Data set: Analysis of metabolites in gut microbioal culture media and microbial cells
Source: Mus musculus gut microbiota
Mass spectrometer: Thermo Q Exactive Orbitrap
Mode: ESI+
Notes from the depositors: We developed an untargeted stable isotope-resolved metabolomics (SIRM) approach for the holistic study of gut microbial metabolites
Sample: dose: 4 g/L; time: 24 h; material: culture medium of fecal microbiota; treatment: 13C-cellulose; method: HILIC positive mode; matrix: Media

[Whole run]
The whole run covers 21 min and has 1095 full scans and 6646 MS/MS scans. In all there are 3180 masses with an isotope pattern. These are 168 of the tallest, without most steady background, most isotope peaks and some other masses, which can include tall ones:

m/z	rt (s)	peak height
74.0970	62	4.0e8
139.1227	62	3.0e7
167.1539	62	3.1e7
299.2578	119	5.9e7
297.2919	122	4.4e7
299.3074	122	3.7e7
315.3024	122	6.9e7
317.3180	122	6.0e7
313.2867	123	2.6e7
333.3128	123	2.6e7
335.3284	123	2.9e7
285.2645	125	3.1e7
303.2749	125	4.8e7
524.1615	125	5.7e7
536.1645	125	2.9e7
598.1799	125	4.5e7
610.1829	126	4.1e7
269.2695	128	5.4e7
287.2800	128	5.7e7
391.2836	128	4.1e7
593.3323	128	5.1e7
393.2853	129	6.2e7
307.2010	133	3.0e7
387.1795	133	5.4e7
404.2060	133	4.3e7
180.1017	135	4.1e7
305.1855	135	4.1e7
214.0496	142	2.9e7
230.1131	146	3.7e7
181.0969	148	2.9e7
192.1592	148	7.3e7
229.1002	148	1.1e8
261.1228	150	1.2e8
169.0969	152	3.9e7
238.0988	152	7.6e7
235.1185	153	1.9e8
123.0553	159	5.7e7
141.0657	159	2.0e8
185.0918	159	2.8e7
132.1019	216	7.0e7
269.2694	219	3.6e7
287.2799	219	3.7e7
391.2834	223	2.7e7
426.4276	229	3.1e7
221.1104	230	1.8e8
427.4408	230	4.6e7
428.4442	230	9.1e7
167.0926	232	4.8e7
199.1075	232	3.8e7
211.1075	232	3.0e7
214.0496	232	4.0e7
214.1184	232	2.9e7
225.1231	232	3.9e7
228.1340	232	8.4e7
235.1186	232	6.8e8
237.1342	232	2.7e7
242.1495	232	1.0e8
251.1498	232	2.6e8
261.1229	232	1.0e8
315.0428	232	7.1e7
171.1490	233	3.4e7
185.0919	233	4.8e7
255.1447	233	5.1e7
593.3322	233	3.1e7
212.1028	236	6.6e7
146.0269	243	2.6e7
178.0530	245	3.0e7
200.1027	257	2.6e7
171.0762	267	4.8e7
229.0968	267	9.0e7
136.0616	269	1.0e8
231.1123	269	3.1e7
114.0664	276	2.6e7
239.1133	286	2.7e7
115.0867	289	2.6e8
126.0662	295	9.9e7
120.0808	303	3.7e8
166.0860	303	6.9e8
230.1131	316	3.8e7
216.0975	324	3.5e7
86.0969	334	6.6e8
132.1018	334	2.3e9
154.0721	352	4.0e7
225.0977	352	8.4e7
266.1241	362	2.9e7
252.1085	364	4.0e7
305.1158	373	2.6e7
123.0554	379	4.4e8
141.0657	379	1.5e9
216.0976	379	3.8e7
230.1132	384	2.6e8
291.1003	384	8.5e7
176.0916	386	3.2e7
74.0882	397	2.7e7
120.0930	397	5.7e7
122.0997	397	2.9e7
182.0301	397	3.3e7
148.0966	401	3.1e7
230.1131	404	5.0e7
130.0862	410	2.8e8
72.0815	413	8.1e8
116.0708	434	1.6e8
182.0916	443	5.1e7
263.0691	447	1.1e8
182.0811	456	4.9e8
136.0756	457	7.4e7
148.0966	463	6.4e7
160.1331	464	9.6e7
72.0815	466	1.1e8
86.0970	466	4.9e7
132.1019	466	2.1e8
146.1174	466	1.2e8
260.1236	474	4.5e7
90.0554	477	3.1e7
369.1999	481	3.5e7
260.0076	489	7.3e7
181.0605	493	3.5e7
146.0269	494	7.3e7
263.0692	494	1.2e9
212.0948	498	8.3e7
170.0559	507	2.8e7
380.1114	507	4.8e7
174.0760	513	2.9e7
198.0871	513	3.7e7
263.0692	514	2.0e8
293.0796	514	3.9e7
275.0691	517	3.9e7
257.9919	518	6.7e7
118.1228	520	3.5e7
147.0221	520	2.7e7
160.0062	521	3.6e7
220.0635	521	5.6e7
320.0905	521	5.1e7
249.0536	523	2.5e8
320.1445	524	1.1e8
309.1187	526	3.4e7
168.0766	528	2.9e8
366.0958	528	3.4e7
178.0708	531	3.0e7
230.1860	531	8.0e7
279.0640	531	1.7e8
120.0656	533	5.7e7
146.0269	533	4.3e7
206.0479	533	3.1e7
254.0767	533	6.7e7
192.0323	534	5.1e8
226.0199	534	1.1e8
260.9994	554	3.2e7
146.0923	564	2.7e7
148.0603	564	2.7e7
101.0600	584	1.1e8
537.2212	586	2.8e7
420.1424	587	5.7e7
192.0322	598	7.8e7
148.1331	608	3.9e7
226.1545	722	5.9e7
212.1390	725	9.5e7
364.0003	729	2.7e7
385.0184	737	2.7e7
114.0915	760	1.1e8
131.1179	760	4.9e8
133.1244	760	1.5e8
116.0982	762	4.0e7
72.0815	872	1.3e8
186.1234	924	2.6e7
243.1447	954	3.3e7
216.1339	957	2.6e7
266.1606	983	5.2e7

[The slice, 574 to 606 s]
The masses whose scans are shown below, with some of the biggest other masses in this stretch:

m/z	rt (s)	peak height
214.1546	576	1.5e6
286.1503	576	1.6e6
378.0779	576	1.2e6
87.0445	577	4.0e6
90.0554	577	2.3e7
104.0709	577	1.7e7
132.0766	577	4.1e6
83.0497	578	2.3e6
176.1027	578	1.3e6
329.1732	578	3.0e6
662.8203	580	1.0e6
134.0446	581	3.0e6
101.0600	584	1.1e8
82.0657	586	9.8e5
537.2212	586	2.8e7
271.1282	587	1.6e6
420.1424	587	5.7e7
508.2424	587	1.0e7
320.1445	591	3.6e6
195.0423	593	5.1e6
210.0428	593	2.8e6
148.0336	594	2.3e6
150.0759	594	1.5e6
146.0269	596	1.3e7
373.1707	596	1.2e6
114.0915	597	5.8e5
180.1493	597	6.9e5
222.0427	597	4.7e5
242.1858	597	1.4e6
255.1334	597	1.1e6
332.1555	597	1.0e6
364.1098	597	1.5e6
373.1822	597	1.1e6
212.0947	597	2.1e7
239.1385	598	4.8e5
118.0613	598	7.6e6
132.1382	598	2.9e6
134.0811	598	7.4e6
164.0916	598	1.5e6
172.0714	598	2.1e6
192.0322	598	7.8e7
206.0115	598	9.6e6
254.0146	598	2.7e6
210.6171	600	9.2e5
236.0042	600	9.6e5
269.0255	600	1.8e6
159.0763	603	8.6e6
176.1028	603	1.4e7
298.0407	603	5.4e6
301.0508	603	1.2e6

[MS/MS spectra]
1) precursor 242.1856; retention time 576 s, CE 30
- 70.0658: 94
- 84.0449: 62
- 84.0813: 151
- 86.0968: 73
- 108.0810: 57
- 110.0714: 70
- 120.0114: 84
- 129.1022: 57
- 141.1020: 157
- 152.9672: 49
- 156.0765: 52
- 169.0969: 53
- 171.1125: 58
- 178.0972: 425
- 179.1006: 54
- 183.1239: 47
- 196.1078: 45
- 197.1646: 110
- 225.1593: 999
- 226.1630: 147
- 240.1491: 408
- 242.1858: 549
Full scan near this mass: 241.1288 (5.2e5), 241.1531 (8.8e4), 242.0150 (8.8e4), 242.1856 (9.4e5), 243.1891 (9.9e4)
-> Best ion formula, uncertain: C12H24N3O2+. Confidence 0.61.
Peak formulas, by exact mass: m/z 70.0658 C4H8N+; m/z 84.0449 C4H6NO+; m/z 84.0813 C5H10N+; m/z 86.0968 C5H12N+; m/z 108.0810 C7H10N+; m/z 110.0714 C5H8N3+; m/z 129.1022 C6H13N2O+; m/z 141.1020 C7H13N2O+; m/z 156.0765 C6H10N3O2+; m/z 169.0969 C8H13N2O2+; m/z 171.1125 C8H15N2O2+; m/z 197.1646 C11H21N2O+; m/z 225.1593 C12H21N2O2+; m/z 242.1858 C12H24N3O2+ precursor

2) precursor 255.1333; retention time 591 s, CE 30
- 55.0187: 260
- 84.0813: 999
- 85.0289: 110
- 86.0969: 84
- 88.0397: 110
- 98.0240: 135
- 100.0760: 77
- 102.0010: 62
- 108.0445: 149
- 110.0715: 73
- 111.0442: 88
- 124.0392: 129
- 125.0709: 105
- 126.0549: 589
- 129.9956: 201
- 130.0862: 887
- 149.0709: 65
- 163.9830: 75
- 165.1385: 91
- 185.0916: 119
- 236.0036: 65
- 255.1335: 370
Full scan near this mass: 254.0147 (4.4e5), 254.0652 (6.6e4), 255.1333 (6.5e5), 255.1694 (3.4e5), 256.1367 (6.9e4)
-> Best ion formula, uncertain: C12H19N2O4+. Confidence 0.60. Likely class: Carboxylic acids and derivatives.
Peak formulas, by exact mass: m/z 55.0187 C3H3O+; m/z 84.0813 C5H10N+; m/z 85.0289 C4H5O2+; m/z 86.0969 C5H12N+; m/z 88.0397 C3H6NO2+; m/z 98.0240 C4H4NO2+; m/z 100.0760 C5H10NO+; m/z 108.0445 C6H6NO+; m/z 111.0442 C6H7O2+; m/z 124.0392 C6H6NO2+; m/z 125.0709 C6H9N2O+; m/z 126.0549 C6H8NO2+; m/z 130.0862 C6H12NO2+; m/z 149.0709 C8H9N2O+; m/z 165.1385 C10H17N2+; m/z 185.0916 C8H13N2O3+; m/z 255.1335 C12H19N2O4+ precursor
Chance of each structure for C12H18N2O4 [M+H]+: Pyridosine, Cc1cc(=O)c(O)cn1CCCCC(N)C(=O)O, p=0.20; something else, p=0.80

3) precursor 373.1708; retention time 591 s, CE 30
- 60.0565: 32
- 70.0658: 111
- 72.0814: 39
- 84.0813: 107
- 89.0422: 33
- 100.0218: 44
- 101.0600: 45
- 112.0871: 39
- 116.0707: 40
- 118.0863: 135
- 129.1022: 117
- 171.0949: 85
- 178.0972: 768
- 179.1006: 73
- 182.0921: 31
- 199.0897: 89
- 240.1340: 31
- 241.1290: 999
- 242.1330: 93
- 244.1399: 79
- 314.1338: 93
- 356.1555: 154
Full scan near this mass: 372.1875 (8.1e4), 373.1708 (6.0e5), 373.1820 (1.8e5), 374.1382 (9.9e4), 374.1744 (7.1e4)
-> Likely formula C15H24N4O7 ([M+H]+, ion C15H25N4O7+). This scan alone may not settle the call. Confidence 0.74.
Peak formulas, by exact mass: m/z 70.0658 C4H8N+; m/z 84.0813 C5H10N+; m/z 101.0600 C5H9O2+; m/z 118.0863 C5H12NO2+; m/z 129.1022 C6H13N2O+; m/z 178.0972 C9H12N3O+; m/z 314.1338 C13H20N3O6+
Chance of each structure for C15H24N4O7 [M+H]+: PyroGlu-Asp-Lys, NCCCCC(NC(=O)C(CC(=O)O)NC(=O)C1CCC(=O)N1)C(=O)O, p=0.21; something else, p=0.79

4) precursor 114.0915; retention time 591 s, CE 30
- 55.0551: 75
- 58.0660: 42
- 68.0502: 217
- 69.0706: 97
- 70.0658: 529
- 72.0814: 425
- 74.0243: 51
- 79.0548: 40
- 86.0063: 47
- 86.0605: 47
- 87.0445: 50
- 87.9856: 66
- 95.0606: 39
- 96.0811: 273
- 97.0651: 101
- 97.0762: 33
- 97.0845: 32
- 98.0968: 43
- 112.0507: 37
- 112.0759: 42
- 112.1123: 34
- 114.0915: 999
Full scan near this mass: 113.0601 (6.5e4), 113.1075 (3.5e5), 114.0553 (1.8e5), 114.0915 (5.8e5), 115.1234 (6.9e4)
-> Likely formula C6H11NO ([M+H]+, ion C6H12NO+). Confidence 0.74.
Peak formulas, by exact mass: m/z 55.0551 C4H7+; m/z 58.0660 C3H8N+; m/z 68.0502 C4H6N+; m/z 69.0706 C5H9+; m/z 70.0658 C4H8N+; m/z 72.0814 C4H10N+; m/z 79.0548 C6H7+; m/z 86.0605 C4H8NO+; m/z 96.0811 C6H10N+; m/z 97.0651 C6H9O+; m/z 114.0915 C6H12NO+ precursor

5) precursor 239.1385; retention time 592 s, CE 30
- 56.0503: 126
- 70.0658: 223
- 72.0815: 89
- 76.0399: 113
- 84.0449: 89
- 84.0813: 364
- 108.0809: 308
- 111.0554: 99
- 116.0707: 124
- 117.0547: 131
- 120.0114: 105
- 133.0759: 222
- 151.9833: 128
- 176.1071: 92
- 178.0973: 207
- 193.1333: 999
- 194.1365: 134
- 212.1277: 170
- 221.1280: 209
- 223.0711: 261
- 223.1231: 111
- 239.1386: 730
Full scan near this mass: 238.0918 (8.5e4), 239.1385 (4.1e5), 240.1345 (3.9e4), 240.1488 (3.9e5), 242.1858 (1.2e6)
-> The ion is C12H19N2O3+. Confidence 0.98.
Peak formulas, by exact mass: m/z 56.0503 C3H6N+; m/z 70.0658 C4H8N+; m/z 72.0815 C4H10N+; m/z 76.0399 C2H6NO2+; m/z 84.0449 C4H6NO+; m/z 84.0813 C5H10N+; m/z 108.0809 C7H10N+; m/z 111.0554 C5H7N2O+; m/z 116.0707 C5H10NO2+; m/z 117.0547 C5H9O3+; m/z 133.0759 C8H9N2+; m/z 176.1071 C11H14NO+; m/z 193.1333 C11H17N2O+; m/z 212.1277 C11H18NO3+; m/z 221.1280 C12H17N2O2+; m/z 239.1386 C12H19N2O3+ precursor

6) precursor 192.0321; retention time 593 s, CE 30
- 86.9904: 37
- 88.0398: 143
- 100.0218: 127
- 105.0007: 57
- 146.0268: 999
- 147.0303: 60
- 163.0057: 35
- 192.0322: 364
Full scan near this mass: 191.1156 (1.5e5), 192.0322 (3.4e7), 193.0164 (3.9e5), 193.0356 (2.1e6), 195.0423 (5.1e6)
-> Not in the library, but it fragments like a known compound (CC(NC(CS)C(=O)O)C(=O)O) offset by -2.0157 = -H2. So [M+H]+ of C6H9NO4S. Reads as two fewer hydrogens (one more ring or double bond).
Peak formulas, by exact mass: m/z 86.9904 C3H3OS+; m/z 88.0398 C3H6NO2+; m/z 100.0218 C4H6NS+; m/z 105.0007 C3H5O2S+; m/z 146.0268 C5H8NO2S+; m/z 192.0322 C6H10NO4S+ precursor

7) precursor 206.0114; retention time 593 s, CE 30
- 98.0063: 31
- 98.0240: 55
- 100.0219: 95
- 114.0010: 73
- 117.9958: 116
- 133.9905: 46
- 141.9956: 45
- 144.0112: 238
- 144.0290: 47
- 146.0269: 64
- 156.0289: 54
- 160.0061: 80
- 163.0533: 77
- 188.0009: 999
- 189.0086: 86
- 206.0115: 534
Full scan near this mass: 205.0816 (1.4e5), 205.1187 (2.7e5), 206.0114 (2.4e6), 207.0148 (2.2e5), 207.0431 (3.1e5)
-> Likely formula C6H7NO5S ([M+H]+, ion C6H8NO5S+). Confidence 0.85. Likely class: Carboxylic acids and derivatives.
Peak formulas, by exact mass: m/z 98.0240 C4H4NO2+; m/z 100.0219 C4H6NS+; m/z 114.0010 C4H4NOS+; m/z 117.9958 C3H4NO2S+; m/z 133.9905 C3H4NO3S+; m/z 141.9956 C5H4NO2S+; m/z 144.0112 C5H6NO2S+; m/z 144.0290 C5H6NO4+; m/z 156.0289 C6H6NO4+; m/z 160.0061 C5H6NO3S+; m/z 188.0009 C6H6NO4S+; m/z 206.0115 C6H8NO5S+ precursor
Chance of each structure for C6H7NO5S [M+H]+: O=C(O)C1=NC(C(=O)O)CS(=O)C1 (in silico), p=0.20; something else, p=0.80

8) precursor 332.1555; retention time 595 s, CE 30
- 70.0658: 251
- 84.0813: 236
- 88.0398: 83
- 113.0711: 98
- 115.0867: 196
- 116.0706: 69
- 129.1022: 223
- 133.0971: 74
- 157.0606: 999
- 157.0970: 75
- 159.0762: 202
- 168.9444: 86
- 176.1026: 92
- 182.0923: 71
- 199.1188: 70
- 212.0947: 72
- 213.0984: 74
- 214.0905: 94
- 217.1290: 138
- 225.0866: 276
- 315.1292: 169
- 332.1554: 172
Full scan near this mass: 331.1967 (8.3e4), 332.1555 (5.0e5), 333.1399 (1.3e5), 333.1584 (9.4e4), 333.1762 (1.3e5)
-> Losses from the precursor: NH3 to 315.1292. Low-mass fragments fit 159.0762 C6H11N2O3+, 157.0606 C6H9N2O3+, 133.0971 C5H13N2O2+, 116.0706 C5H10NO2+, 115.0867 C5H11N2O+, 113.0711 C5H9N2O+, 88.0398 C3H6NO2+, 84.0813 C5H10N+, 70.0658 C4H8N+. Formula: undetermined. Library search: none.

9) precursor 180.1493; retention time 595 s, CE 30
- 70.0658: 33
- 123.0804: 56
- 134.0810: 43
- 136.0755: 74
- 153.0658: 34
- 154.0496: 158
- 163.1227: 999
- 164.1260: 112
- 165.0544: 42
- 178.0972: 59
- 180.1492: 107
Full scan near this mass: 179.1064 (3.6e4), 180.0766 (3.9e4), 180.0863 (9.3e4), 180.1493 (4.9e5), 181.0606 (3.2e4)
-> Best ion formula, uncertain: C10H18N3+. Another ion of the same compound would help confirm this. Confidence 0.74.
Peak formulas, by exact mass: m/z 163.1227 C10H15N2+; m/z 180.1492 C10H18N3+ precursor

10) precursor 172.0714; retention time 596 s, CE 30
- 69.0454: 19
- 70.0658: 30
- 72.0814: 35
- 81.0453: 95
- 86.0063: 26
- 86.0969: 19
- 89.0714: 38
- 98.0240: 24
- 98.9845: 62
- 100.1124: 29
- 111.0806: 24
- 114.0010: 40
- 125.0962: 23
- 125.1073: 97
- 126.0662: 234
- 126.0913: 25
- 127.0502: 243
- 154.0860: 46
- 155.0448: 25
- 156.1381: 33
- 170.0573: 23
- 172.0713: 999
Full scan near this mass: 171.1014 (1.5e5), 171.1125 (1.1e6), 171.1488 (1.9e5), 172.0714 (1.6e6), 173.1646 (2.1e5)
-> The ion is C6H10N3O3+. Confidence 0.99.
Peak formulas, by exact mass: m/z 69.0454 C3H5N2+; m/z 70.0658 C4H8N+; m/z 72.0814 C4H10N+; m/z 81.0453 C4H5N2+; m/z 89.0714 C3H9N2O+; m/z 98.0240 C4H4NO2+; m/z 126.0662 C5H8N3O+; m/z 127.0502 C5H7N2O2+; m/z 155.0448 C6H7N2O3+; m/z 172.0713 C6H10N3O3+ precursor

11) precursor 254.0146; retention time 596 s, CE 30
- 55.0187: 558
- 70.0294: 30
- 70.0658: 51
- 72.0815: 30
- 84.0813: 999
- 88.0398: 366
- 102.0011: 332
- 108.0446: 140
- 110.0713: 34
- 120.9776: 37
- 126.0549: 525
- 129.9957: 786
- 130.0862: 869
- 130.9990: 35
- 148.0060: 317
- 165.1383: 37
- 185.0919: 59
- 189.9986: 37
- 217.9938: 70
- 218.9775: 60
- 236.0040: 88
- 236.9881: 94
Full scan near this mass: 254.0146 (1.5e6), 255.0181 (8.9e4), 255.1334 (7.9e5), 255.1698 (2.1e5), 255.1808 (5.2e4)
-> Likely formula C7H11NO5S2 ([M+H]+, ion C7H12NO5S2+). Confidence 0.94.
Peak formulas, by exact mass: m/z 55.0187 C3H3O+; m/z 70.0658 C4H8N+; m/z 84.0813 C5H10N+; m/z 88.0398 C3H6NO2+; m/z 102.0011 C3H4NOS+; m/z 108.0446 C6H6NO+; m/z 126.0549 C6H8NO2+; m/z 129.9957 C4H4NO2S+; m/z 130.0862 C6H12NO2+; m/z 148.0060 C4H6NO3S+; m/z 217.9938 C7H8NO3S2+; m/z 218.9775 C7H7O4S2+; m/z 236.0040 C7H10NO4S2+; m/z 236.9881 C7H9O5S2+

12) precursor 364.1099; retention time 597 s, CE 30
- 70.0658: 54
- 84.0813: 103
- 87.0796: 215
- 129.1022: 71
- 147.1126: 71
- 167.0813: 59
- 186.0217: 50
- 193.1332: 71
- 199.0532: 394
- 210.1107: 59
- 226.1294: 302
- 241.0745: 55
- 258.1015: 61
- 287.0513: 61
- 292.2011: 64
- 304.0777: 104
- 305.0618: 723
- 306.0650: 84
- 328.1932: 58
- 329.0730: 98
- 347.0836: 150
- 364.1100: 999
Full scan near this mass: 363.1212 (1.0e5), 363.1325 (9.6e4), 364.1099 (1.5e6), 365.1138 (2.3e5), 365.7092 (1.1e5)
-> Losses from the precursor: NH3 to 347.0836, H2O + NH3 to 329.0730. Ranked ion formulas (unconfirmed): C17H16F2N3O4+, score 0.56. The first would be C17H15F2N3O4 as [M+H]+. If C17H16F2N3O4+: fragments: 347.0836 C17H13F2N2O4+, 329.0730 C17H11F2N2O3+, 305.0618 C16H11F2O4+, 304.0777 C16H12F2NO3+, 287.0513 C16H9F2O3+, 199.0532 C5H9F2N2O4+, 167.0813 C8H11N2O2+, 84.0813 C5H10N+, 70.0658 C4H8N+. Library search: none.

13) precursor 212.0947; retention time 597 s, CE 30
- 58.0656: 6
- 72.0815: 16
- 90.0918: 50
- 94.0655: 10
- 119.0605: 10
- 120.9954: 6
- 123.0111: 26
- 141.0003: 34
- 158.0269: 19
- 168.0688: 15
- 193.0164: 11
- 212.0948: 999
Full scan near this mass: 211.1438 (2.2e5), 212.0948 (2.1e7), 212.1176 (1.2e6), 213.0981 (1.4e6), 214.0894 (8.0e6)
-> Best ion formula, uncertain: C7H18NO4S+. Confidence 0.78.
Peak formulas, by exact mass: m/z 58.0656 C3H8N+; m/z 72.0815 C4H10N+; m/z 90.0918 C4H12NO+; m/z 94.0655 C6H8N+; m/z 123.0111 C3H7O3S+; m/z 168.0688 C5H14NO3S+; m/z 212.0948 C7H18NO4S+ precursor
Chance of each structure for C7H17NO4S [M+H]+: C[N+](C)(CCO)CCCS(=O)(=O)[O-], p=0.27; CCN(CCO)CCCS(=O)(=O)O (in silico), p=0.03; something else, p=0.70

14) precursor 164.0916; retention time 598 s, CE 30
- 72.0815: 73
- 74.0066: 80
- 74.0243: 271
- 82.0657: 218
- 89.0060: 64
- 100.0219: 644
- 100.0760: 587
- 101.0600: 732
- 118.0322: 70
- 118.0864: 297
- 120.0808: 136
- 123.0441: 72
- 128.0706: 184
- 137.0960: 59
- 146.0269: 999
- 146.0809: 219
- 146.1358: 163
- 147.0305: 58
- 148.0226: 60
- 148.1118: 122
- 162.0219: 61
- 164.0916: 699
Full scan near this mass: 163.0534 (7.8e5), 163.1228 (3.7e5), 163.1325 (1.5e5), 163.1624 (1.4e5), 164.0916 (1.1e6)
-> Likely formula C6H13NO4 ([M+H]+, ion C6H14NO4+). Confidence 0.99.
Peak formulas, by exact mass: m/z 72.0815 C4H10N+; m/z 74.0243 C2H4NO2+; m/z 82.0657 C5H8N+; m/z 100.0760 C5H10NO+; m/z 101.0600 C5H9O2+; m/z 118.0864 C5H12NO2+; m/z 128.0706 C6H10NO2+; m/z 146.0809 C6H12NO3+; m/z 164.0916 C6H14NO4+ precursor

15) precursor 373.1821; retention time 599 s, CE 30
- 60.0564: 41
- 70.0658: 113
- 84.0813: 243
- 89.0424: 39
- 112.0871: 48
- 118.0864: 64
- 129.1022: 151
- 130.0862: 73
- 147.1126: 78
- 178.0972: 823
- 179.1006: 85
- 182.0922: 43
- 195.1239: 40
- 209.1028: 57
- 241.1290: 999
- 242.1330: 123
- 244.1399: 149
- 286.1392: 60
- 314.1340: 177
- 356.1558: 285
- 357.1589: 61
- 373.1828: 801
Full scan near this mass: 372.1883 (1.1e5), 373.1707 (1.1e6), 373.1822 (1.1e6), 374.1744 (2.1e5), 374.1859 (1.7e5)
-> Tentatively Citrulline, NC(=O)NCCCC(N)C(=O)O (C6H13N3O3, [2M+Na]+). Another ion of the same compound would help confirm this. Confidence 0.69.
Peak formulas, by exact mass: m/z 70.0658 C4H8N+; m/z 84.0813 C5H10N+; m/z 112.0871 C5H10N3+; m/z 118.0864 C5H12NO2+; m/z 129.1022 C6H13N2O+; m/z 130.0862 C6H12NO2+; m/z 147.1126 C6H15N2O2+; m/z 178.0972 C9H12N3O+; m/z 182.0922 C8H12N3O2+; m/z 314.1340 C11H21N3NaO6+; m/z 356.1558 C12H23N5NaO6+; m/z 373.1828 C12H26N6NaO6+ precursor

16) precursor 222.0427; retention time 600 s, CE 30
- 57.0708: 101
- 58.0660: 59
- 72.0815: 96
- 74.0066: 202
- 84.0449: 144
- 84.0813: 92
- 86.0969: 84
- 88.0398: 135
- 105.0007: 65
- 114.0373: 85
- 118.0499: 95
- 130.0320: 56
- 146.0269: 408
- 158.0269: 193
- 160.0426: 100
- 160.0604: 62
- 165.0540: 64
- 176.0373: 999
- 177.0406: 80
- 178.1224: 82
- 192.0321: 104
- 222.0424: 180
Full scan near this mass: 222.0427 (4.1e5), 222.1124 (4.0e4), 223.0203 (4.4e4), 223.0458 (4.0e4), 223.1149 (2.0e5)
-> Likely formula C7H11NO5S ([M+H]+, ion C7H12NO5S+). Confidence 0.93. Likely class: Carboxylic acids and derivatives.
Peak formulas, by exact mass: m/z 57.0708 C4H9+; m/z 58.0660 C3H8N+; m/z 72.0815 C4H10N+; m/z 74.0066 C2H4NS+; m/z 84.0449 C4H6NO+; m/z 84.0813 C5H10N+; m/z 86.0969 C5H12N+; m/z 88.0398 C3H6NO2+; m/z 105.0007 C3H5O2S+; m/z 114.0373 C5H8NS+; m/z 118.0499 C4H8NO3+; m/z 130.0320 C5H8NOS+; m/z 146.0269 C5H8NO2S+; m/z 158.0269 C6H8NO2S+; m/z 160.0426 C6H10NO2S+; m/z 160.0604 C6H10NO4+; m/z 176.0373 C6H10NO3S+; m/z 192.0321 C6H10NO4S+; m/z 222.0424 C7H12NO5S+ precursor

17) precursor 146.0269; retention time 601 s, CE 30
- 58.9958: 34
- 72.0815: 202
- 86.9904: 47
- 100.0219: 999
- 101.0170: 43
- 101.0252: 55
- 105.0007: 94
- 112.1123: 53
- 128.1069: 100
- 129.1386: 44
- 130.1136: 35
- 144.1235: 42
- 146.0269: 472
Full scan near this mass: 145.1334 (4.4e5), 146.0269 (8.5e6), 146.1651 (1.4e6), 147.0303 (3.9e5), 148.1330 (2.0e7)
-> The ion is C5H8NO2S+. Confidence 1.00.
Peak formulas, by exact mass: m/z 86.9904 C3H3OS+; m/z 100.0219 C4H6NS+; m/z 105.0007 C3H5O2S+; m/z 146.0269 C5H8NO2S+ precursor
Chance of each structure: 2-methyl-4,5-dihydro-1,3-thiazole-4-carboxylic acid, CC1=NC(C(=O)O)CS1 as [M+H]+, p=0.15; N-acetyl-l-cysteine, CC(=O)NC(CS)C(=O)O as [M+H-H2O]+, p=0.07; 2-(ethynylamino)-3-sulfanylpropanoic acid, C#CNC(CS)C(=O)O as [M+H]+, p=0.04; 3,4-dihydro-2H-1,4-thiazine-3-carboxylic acid, O=C(O)C1CSC=CN1 as [M+H]+ (in silico), p=0.03; something else, p=0.71

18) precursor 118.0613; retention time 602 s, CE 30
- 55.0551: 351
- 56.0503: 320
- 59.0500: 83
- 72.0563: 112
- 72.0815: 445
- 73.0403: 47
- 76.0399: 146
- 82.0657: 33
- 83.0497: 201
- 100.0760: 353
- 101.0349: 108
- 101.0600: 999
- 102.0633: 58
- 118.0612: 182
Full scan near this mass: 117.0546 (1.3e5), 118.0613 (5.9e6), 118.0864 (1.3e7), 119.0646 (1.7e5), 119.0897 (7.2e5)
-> Best ion formula, uncertain: C3H8N3O2+. The call may need more than this one scan. Much of the strong signal is not assigned to this ion. The spectrum may be mixed.

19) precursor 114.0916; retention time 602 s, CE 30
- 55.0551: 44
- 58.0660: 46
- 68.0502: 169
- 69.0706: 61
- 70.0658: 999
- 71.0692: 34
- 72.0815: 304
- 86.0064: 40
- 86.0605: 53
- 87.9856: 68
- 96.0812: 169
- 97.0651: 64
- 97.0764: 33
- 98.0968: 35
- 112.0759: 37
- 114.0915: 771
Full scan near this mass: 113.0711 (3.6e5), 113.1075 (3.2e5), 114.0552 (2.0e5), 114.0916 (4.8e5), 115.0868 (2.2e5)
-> The ion is C6H12NO+. Confidence 1.00.
Peak formulas, by exact mass: m/z 55.0551 C4H7+; m/z 58.0660 C3H8N+; m/z 68.0502 C4H6N+; m/z 69.0706 C5H9+; m/z 70.0658 C4H8N+; m/z 72.0815 C4H10N+; m/z 86.0605 C4H8NO+; m/z 96.0812 C6H10N+; m/z 97.0651 C6H9O+; m/z 114.0915 C6H12NO+ precursor

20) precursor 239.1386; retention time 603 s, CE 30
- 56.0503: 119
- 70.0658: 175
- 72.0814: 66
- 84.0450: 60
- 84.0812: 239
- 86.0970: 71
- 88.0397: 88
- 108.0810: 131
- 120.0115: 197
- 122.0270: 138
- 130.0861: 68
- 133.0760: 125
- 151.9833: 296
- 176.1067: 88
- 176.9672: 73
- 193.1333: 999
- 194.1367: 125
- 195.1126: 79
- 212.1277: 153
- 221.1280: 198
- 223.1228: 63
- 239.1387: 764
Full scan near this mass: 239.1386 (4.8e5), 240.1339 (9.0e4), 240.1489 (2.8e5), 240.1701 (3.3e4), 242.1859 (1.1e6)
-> The ion is C12H19N2O3+. Confidence 0.98.
Peak formulas, by exact mass: m/z 56.0503 C3H6N+; m/z 70.0658 C4H8N+; m/z 72.0814 C4H10N+; m/z 84.0450 C4H6NO+; m/z 84.0812 C5H10N+; m/z 86.0970 C5H12N+; m/z 88.0397 C3H6NO2+; m/z 108.0810 C7H10N+; m/z 130.0861 C6H12NO2+; m/z 133.0760 C8H9N2+; m/z 176.1067 C11H14NO+; m/z 193.1333 C11H17N2O+; m/z 195.1126 C10H15N2O2+; m/z 212.1277 C11H18NO3+; m/z 221.1280 C12H17N2O2+; m/z 239.1387 C12H19N2O3+ precursor

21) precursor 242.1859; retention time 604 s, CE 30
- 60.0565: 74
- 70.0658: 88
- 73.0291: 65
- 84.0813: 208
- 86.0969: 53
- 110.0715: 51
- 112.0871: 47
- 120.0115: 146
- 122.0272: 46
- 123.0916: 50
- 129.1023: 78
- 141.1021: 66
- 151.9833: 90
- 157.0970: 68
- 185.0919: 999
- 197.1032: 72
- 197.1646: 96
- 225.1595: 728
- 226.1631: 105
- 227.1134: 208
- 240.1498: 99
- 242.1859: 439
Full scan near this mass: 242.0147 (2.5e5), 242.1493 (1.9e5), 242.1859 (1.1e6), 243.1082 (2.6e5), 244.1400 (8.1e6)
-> Best ion formula, uncertain: C12H24N3O2+. Much of the strong signal is not assigned to this ion.

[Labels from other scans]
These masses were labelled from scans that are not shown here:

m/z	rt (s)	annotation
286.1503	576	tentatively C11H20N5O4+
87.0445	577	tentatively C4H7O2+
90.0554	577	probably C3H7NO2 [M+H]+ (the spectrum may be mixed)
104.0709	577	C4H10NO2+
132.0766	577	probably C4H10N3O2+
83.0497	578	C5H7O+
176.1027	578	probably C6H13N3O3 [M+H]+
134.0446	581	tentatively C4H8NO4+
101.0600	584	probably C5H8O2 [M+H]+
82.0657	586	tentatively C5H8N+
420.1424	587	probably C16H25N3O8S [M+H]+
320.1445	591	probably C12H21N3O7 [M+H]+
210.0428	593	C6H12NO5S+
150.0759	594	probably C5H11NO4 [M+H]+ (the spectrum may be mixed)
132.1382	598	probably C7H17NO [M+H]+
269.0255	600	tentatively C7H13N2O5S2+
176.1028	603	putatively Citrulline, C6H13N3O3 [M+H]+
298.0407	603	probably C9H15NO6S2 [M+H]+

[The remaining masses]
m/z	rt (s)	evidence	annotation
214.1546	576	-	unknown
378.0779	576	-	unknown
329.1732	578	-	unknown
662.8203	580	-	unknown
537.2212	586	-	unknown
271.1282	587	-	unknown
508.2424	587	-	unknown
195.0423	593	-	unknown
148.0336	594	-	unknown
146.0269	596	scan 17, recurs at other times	C5H8NO2S+ (perhaps background, or a peak's tail)
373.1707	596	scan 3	probably C15H24N4O7 [M+H]+
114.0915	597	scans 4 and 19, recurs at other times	probably C6H11NO [M+H]+ (perhaps background, or a peak's tail)
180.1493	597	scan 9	tentatively C10H18N3+
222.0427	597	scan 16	probably C7H11NO5S [M+H]+
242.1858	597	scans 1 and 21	tentatively C12H24N3O2+
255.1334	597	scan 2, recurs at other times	tentatively C12H19N2O4+ (perhaps background, or a peak's tail)
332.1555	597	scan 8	unknown
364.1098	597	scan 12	unknown
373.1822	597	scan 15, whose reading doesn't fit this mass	unknown
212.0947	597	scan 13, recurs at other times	tentatively C7H18NO4S+ (perhaps background, or a peak's tail)
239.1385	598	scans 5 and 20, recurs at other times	C12H19N2O3+ (perhaps background, or a peak's tail)
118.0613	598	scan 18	tentatively C3H8N3O2+ (the spectrum may be mixed)
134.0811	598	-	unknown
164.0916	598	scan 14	probably C6H13NO4 [M+H]+
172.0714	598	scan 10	C6H10N3O3+
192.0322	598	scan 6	probably C6H9NO4S [M+H]+
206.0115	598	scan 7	probably C6H7NO5S [M+H]+
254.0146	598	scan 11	probably C7H11NO5S2 [M+H]+
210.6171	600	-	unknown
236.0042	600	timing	probably [M+H-H2O]+ of the molecule that gives 254.0146 (C7H11NO5S2)
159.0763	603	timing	probably [M+H-NH3]+ of the molecule that gives 176.1028 (putatively Citrulline)
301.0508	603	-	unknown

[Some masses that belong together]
- At 598 s, 2 masses probably come from one molecule, C7H11NO5S2: 254.0146 [M+H]+ and 236.0042 [M+H-H2O]+.
- At 603 s, 2 masses probably come from one molecule, putatively Citrulline (C6H13N3O3): 176.1028 [M+H]+ and 159.0763 [M+H-NH3]+.